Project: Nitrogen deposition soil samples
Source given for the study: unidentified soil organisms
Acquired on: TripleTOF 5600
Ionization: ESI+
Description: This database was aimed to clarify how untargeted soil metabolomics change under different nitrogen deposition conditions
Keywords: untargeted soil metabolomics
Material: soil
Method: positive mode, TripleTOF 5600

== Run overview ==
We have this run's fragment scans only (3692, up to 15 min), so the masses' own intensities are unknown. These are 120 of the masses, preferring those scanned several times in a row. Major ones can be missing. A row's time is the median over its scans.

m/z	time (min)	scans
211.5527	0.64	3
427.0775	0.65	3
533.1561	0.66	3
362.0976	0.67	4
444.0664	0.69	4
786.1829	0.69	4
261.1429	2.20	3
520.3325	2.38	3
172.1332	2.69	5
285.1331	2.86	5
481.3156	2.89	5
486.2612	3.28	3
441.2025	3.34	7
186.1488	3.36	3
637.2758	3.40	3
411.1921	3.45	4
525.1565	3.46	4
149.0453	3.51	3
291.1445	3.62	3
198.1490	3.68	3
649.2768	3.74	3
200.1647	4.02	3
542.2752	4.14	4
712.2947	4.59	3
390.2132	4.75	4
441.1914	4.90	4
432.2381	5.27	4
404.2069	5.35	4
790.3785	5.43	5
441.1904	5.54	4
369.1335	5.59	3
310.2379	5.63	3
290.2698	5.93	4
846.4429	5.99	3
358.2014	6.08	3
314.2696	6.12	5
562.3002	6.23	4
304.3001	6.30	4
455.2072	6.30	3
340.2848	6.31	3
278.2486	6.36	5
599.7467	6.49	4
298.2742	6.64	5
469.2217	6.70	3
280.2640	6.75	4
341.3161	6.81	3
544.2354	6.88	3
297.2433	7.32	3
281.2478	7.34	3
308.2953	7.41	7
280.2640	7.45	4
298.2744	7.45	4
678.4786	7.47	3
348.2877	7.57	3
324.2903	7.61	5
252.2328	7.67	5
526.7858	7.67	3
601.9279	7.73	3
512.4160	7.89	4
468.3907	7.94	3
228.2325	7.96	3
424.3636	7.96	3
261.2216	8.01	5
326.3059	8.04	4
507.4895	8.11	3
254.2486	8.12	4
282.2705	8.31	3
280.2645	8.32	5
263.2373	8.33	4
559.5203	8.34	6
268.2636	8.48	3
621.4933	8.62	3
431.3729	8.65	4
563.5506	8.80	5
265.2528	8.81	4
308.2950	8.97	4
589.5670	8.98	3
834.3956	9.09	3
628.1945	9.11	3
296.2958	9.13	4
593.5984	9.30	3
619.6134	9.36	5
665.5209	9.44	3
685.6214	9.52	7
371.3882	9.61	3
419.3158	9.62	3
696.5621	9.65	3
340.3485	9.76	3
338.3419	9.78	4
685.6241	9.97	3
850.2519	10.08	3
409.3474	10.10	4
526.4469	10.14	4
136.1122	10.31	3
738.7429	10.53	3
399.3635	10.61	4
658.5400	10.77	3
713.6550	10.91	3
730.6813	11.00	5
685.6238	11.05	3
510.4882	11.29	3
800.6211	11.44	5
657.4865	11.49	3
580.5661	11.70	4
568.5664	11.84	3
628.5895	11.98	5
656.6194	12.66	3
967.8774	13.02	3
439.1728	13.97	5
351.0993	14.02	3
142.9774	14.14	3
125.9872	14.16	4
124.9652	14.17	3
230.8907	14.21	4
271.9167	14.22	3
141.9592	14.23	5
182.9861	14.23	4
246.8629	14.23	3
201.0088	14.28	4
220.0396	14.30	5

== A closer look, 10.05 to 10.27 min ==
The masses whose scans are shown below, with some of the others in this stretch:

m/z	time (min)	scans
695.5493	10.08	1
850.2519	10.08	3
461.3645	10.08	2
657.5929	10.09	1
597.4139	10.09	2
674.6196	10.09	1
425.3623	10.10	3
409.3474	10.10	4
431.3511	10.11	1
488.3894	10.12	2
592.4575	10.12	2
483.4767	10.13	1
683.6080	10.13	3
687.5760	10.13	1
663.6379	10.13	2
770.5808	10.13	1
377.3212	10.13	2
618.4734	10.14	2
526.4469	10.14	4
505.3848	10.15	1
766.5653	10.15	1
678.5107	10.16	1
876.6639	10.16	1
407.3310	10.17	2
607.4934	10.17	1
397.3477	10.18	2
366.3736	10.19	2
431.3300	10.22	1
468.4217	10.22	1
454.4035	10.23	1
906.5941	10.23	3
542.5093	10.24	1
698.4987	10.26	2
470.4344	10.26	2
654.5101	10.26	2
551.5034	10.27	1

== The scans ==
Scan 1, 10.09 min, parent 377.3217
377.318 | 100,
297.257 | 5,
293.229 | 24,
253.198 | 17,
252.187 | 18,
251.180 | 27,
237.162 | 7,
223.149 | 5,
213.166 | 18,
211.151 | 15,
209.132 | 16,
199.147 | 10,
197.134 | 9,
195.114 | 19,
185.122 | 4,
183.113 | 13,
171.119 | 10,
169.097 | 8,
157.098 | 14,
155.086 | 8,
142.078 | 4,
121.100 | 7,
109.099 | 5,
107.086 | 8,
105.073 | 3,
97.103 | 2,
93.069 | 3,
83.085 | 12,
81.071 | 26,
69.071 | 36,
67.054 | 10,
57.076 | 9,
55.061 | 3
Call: Ion C28H41+, likely [M+H-2H2O]+ of C28H44O2; structure open. Class: Steroids and steroid derivatives.
Candidates for C28H44O2 [M+H-2H2O]+, with the chance of each:
  0.11 5,6-Epoxyergosterol, CC(C)C(C)C=CC(C)C1CCC2C3=CC4OC45CC(O)CCC5(C)C3CCC21C
  0.04 CC(C)C(C)C=CC(C)C1CCC2C3=CCC4(O)CC(O)CCC4(C)C3=CCC21C (in silico)
  0.04 CC(C)C(C)C=CC(C)C1CCC2C3=CC(O)C4=CC(O)CCC4(C)C3CCC21C (in silico)
  0.81 something else
Peak assignments:
  377.318: C28H41+ (precursor)
  297.257: C22H33+ loss of C6H8
  293.229: C22H29+ loss of C6H12
  251.180: C19H23+ loss of C9H18
  223.149: C17H19+ loss of C11H22
  213.166: C16H21+ loss of C12H20
  211.151: C16H19+ loss of C12H22
  209.132: C16H17+ loss of C12H24
  199.147: C15H19+ loss of C13H22
  197.134: C15H17+ loss of C13H24
  171.119: C13H15+
  155.086: C12H11+
  121.100: C9H13+
  107.086: C8H11+
  83.085: C6H11+
  81.071: C6H9+
  69.071: C5H9+
  67.054: C5H7+

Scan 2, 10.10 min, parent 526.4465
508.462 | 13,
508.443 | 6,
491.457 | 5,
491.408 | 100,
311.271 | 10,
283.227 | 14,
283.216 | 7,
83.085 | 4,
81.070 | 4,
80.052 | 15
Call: Best ion formula, uncertain: C31H60NO5+.
Peak assignments:
  491.408: C31H55O4+ loss of H2O + NH3
  283.227: C17H31O3+
  83.085: C6H11+
  81.070: C6H9+

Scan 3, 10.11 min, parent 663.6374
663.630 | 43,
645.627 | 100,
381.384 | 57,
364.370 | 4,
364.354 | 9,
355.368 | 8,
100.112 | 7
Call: Ion C42H83N2O3+, likely [M+H]+ of C42H82N2O3; structure open. Class: Fatty Acyls.
Candidates, with the chance of each:
  0.06 CCCCCCC(O)CCCCCCCCCCC(=O)NCCCCCCNC(=O)CCCCCCCCCCC(O)CCCCCC as [M+H-H2O]+
  0.06 CCCCCCCCC=CCCCCCCCC(=O)NCCCCCCNC(=O)CCCCCCCCCCC(O)CCCCCC as [M+H]+ (in silico)
  0.88 something else
Peak assignments:
  645.627: C42H81N2O2+ loss of H2O
  381.384: C24H49N2O+
  355.368: C22H47N2O+
  100.112: C6H14N+

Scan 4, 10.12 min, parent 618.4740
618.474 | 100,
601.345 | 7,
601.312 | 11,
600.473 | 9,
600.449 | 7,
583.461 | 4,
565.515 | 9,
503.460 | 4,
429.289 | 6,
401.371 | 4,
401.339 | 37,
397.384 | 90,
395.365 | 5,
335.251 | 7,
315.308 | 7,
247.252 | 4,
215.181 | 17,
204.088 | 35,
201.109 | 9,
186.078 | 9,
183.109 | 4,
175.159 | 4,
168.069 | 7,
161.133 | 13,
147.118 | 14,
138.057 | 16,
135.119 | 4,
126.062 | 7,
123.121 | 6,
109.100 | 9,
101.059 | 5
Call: Best ion formula, uncertain: C37H64NO6+.
Peak assignments:
  618.474: C37H64NO6+ (precursor)
  401.339: C27H45O2+
  397.384: C29H49+
  395.365: C29H47+
  315.308: C23H39+
  215.181: C16H23+
  204.088: C8H14NO5+
  186.078: C8H12NO4+
  161.133: C12H17+
  147.118: C11H15+
  138.057: C7H8NO2+
  135.119: C10H15+
  101.059: C5H9O2+

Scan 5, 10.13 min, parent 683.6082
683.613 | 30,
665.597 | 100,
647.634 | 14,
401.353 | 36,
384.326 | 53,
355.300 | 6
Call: Precursor loses H2O to 665.597, HCl to 647.634. No confident formula. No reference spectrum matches.

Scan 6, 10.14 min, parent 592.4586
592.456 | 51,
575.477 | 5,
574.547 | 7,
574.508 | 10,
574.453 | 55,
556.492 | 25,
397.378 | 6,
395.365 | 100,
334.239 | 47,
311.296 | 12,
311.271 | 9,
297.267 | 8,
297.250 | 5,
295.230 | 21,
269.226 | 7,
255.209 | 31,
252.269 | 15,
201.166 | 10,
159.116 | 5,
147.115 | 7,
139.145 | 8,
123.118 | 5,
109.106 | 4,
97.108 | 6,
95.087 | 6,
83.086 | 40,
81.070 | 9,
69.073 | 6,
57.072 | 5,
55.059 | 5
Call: Best ion formula, uncertain: C35H62NO6+. Class: Steroids and steroid derivatives.
Peak assignments:
  592.456: C35H62NO6+ (precursor)
  574.453: C35H60NO5+ loss of H2O
  395.365: C29H47+ loss of C6H15NO6
  334.239: C20H32NO3+
  311.296: C20H39O2+
  295.230: C18H31O3+
  269.226: C20H29+
  255.209: C19H27+
  252.269: C17H34N+
  201.166: C15H21+
  159.116: C12H15+
  123.118: C9H15+
  95.087: C7H11+
  83.086: C6H11+
  81.070: C6H9+

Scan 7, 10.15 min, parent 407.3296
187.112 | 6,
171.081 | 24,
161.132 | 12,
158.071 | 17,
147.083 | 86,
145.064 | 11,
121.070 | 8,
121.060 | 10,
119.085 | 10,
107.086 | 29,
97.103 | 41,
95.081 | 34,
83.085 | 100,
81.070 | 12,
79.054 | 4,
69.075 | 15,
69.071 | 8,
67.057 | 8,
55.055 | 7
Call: Small ions: 97.103 C7H13+, 83.085 C6H11+, 81.070 C6H9+, 69.071 C5H9+, 55.055 C4H7+. No confident formula. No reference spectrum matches.

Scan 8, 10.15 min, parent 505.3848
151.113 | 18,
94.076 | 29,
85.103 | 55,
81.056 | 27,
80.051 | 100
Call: Small ions: 85.103 C6H13+, 80.051 C5H6N+. No confident formula. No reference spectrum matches.

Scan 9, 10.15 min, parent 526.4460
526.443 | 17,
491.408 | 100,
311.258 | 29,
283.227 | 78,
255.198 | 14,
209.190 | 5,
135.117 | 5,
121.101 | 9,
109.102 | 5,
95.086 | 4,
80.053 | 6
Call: Level 3: DG 28:2 | C31H56O5 | [M+NH4]+.
Peak assignments:
  526.443: C31H60NO5+ (precursor)
  491.408: C31H55O4+ loss of H2O + NH3
  311.258: C19H35O3+
  283.227: C17H31O3+
  255.198: C15H27O3+
  209.190: C14H25O+
  135.117: C10H15+
  121.101: C9H13+
  109.102: C8H13+
  95.086: C7H11+

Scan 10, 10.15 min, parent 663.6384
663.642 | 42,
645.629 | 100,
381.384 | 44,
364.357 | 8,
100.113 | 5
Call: Best ion formula, uncertain: C42H83N2O3+. Class: Fatty Acyls.
Peak assignments:
  663.642: C42H83N2O3+ (precursor)
  645.629: C42H81N2O2+ loss of H2O
  381.384: C24H49N2O+
  364.357: C24H46NO+
  100.113: C6H14N+

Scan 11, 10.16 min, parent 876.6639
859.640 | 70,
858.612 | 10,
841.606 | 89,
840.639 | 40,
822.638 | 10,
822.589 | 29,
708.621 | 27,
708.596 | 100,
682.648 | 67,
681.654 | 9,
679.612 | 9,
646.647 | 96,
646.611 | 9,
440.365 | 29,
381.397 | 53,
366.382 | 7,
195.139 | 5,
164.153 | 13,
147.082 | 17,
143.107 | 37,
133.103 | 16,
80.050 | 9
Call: Precursor loses NH3 to 859.640, 2 H2O to 840.639. No confident formula. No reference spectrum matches.

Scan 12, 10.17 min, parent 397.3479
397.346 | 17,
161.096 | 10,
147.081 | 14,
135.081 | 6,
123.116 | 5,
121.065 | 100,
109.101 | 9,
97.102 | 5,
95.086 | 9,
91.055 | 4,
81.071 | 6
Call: Ion C28H45O+, likely [M+H]+ of C28H44O; structure open.
Candidates for C28H44O [M+H]+, with the chance of each:
  0.10 CC(C)C(C)CCC(C)C1CCC2C3CCC4=CC(=O)C=CC4(C)C3CCC12C (in silico)
  0.06 CCC(CCC(C)C1CCC2C1CCC1C2CCC2=CC(=O)C=CC21C)C(C)C
  0.84 something else
Peak assignments:
  397.346: C28H45O+ (precursor)
  161.096: C11H13O+
  147.081: C10H11O+
  135.081: C9H11O+
  123.116: C9H15+
  121.065: C8H9O+
  109.101: C8H13+
  97.102: C7H13+
  95.086: C7H11+
  91.055: C7H7+
  81.071: C6H9+

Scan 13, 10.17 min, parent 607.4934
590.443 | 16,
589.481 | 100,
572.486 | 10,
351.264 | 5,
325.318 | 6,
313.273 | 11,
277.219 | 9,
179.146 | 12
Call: Ion C37H67O6+, likely [M+H]+ of C37H66O6; structure open. Class: Glycerolipids.
Peak assignments:
  589.481: C37H65O5+ loss of H2O
  313.273: C19H37O3+
  277.219: C18H29O2+

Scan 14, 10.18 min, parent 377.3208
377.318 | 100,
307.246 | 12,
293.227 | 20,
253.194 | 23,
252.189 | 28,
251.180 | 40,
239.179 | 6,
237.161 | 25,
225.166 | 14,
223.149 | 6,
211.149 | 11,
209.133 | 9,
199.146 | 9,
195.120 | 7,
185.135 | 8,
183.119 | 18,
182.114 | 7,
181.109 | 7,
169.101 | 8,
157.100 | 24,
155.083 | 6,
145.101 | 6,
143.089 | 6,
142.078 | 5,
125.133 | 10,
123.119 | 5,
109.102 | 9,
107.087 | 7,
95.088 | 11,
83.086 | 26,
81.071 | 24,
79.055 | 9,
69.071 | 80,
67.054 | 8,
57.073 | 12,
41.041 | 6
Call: Best ion formula, uncertain: C28H41+.
Peak assignments:
  377.318: C28H41+ (precursor)
  307.246: C23H31+ loss of C5H10
  293.227: C22H29+ loss of C6H12
  253.194: C19H25+ loss of C9H16
  251.180: C19H23+ loss of C9H18
  239.179: C18H23+ loss of C10H18
  225.166: C17H21+ loss of C11H20
  223.149: C17H19+ loss of C11H22
  211.149: C16H19+ loss of C12H22
  209.133: C16H17+ loss of C12H24
  183.119: C14H15+ loss of C14H26
  169.101: C13H13+
  157.100: C12H13+
  145.101: C11H13+
  125.133: C9H17+
  123.119: C9H15+
  109.102: C8H13+
  107.087: C8H11+
  83.086: C6H11+
  81.071: C6H9+
  79.055: C6H7+
  69.071: C5H9+
  67.054: C5H7+

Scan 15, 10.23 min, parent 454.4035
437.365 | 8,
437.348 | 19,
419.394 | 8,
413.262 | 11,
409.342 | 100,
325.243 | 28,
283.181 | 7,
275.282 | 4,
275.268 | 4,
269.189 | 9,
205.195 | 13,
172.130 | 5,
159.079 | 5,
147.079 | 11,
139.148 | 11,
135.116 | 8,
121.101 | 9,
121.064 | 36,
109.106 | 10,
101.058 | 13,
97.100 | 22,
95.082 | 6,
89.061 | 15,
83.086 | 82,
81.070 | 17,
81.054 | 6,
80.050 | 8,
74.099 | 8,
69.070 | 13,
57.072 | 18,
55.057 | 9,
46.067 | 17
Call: Small ions: 139.148 C10H19+, 97.100 C7H13+, 89.061 C4H9O2+, 83.086 C6H11+, 81.070 C6H9+, 80.050 C5H6N+, 69.070 C5H9+. Possible markers: 89.061 (polyethylene glycol unit). No confident formula. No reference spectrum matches.

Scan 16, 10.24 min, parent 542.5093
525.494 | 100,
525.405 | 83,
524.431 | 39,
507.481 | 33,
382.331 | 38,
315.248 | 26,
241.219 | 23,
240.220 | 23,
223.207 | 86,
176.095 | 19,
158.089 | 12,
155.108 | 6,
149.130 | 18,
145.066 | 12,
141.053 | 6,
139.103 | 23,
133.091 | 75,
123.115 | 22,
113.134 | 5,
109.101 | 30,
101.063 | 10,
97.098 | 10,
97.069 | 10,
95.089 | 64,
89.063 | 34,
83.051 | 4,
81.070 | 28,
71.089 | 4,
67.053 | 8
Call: Small ions: 155.108 C9H15O2+, 113.134 C8H17+, 81.070 C6H9+. No confident formula. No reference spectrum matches.

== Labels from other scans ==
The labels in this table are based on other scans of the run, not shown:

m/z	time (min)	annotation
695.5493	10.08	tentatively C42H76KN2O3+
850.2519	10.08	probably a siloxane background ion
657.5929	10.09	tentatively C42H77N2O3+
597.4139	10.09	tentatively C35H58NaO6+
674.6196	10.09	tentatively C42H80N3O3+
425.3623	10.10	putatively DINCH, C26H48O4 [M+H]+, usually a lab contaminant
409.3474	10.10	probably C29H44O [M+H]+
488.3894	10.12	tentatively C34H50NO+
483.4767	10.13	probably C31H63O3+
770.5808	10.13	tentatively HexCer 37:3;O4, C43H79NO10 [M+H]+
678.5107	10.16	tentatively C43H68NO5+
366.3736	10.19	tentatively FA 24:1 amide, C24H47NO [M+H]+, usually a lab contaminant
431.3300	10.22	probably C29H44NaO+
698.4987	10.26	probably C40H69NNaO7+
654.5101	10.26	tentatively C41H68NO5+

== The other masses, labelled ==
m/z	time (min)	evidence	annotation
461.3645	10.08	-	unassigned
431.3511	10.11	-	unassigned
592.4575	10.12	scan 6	tentatively C35H62NO6+
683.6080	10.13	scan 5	unassigned
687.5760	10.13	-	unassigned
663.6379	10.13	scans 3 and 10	probably C42H82N2O3 [M+H]+
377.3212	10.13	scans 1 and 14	probably C28H44O2 [M+H-2H2O]+
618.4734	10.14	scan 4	tentatively C37H64NO6+
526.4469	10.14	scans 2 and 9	DG 28:2, C31H56O5 [M+NH4]+
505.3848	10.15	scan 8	unassigned
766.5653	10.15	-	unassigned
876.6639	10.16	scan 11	unassigned
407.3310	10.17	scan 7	unassigned
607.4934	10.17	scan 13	probably C37H66O6 [M+H]+
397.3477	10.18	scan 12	probably C28H44O [M+H]+
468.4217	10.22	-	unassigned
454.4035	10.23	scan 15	unassigned
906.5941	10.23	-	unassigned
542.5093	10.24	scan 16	unassigned
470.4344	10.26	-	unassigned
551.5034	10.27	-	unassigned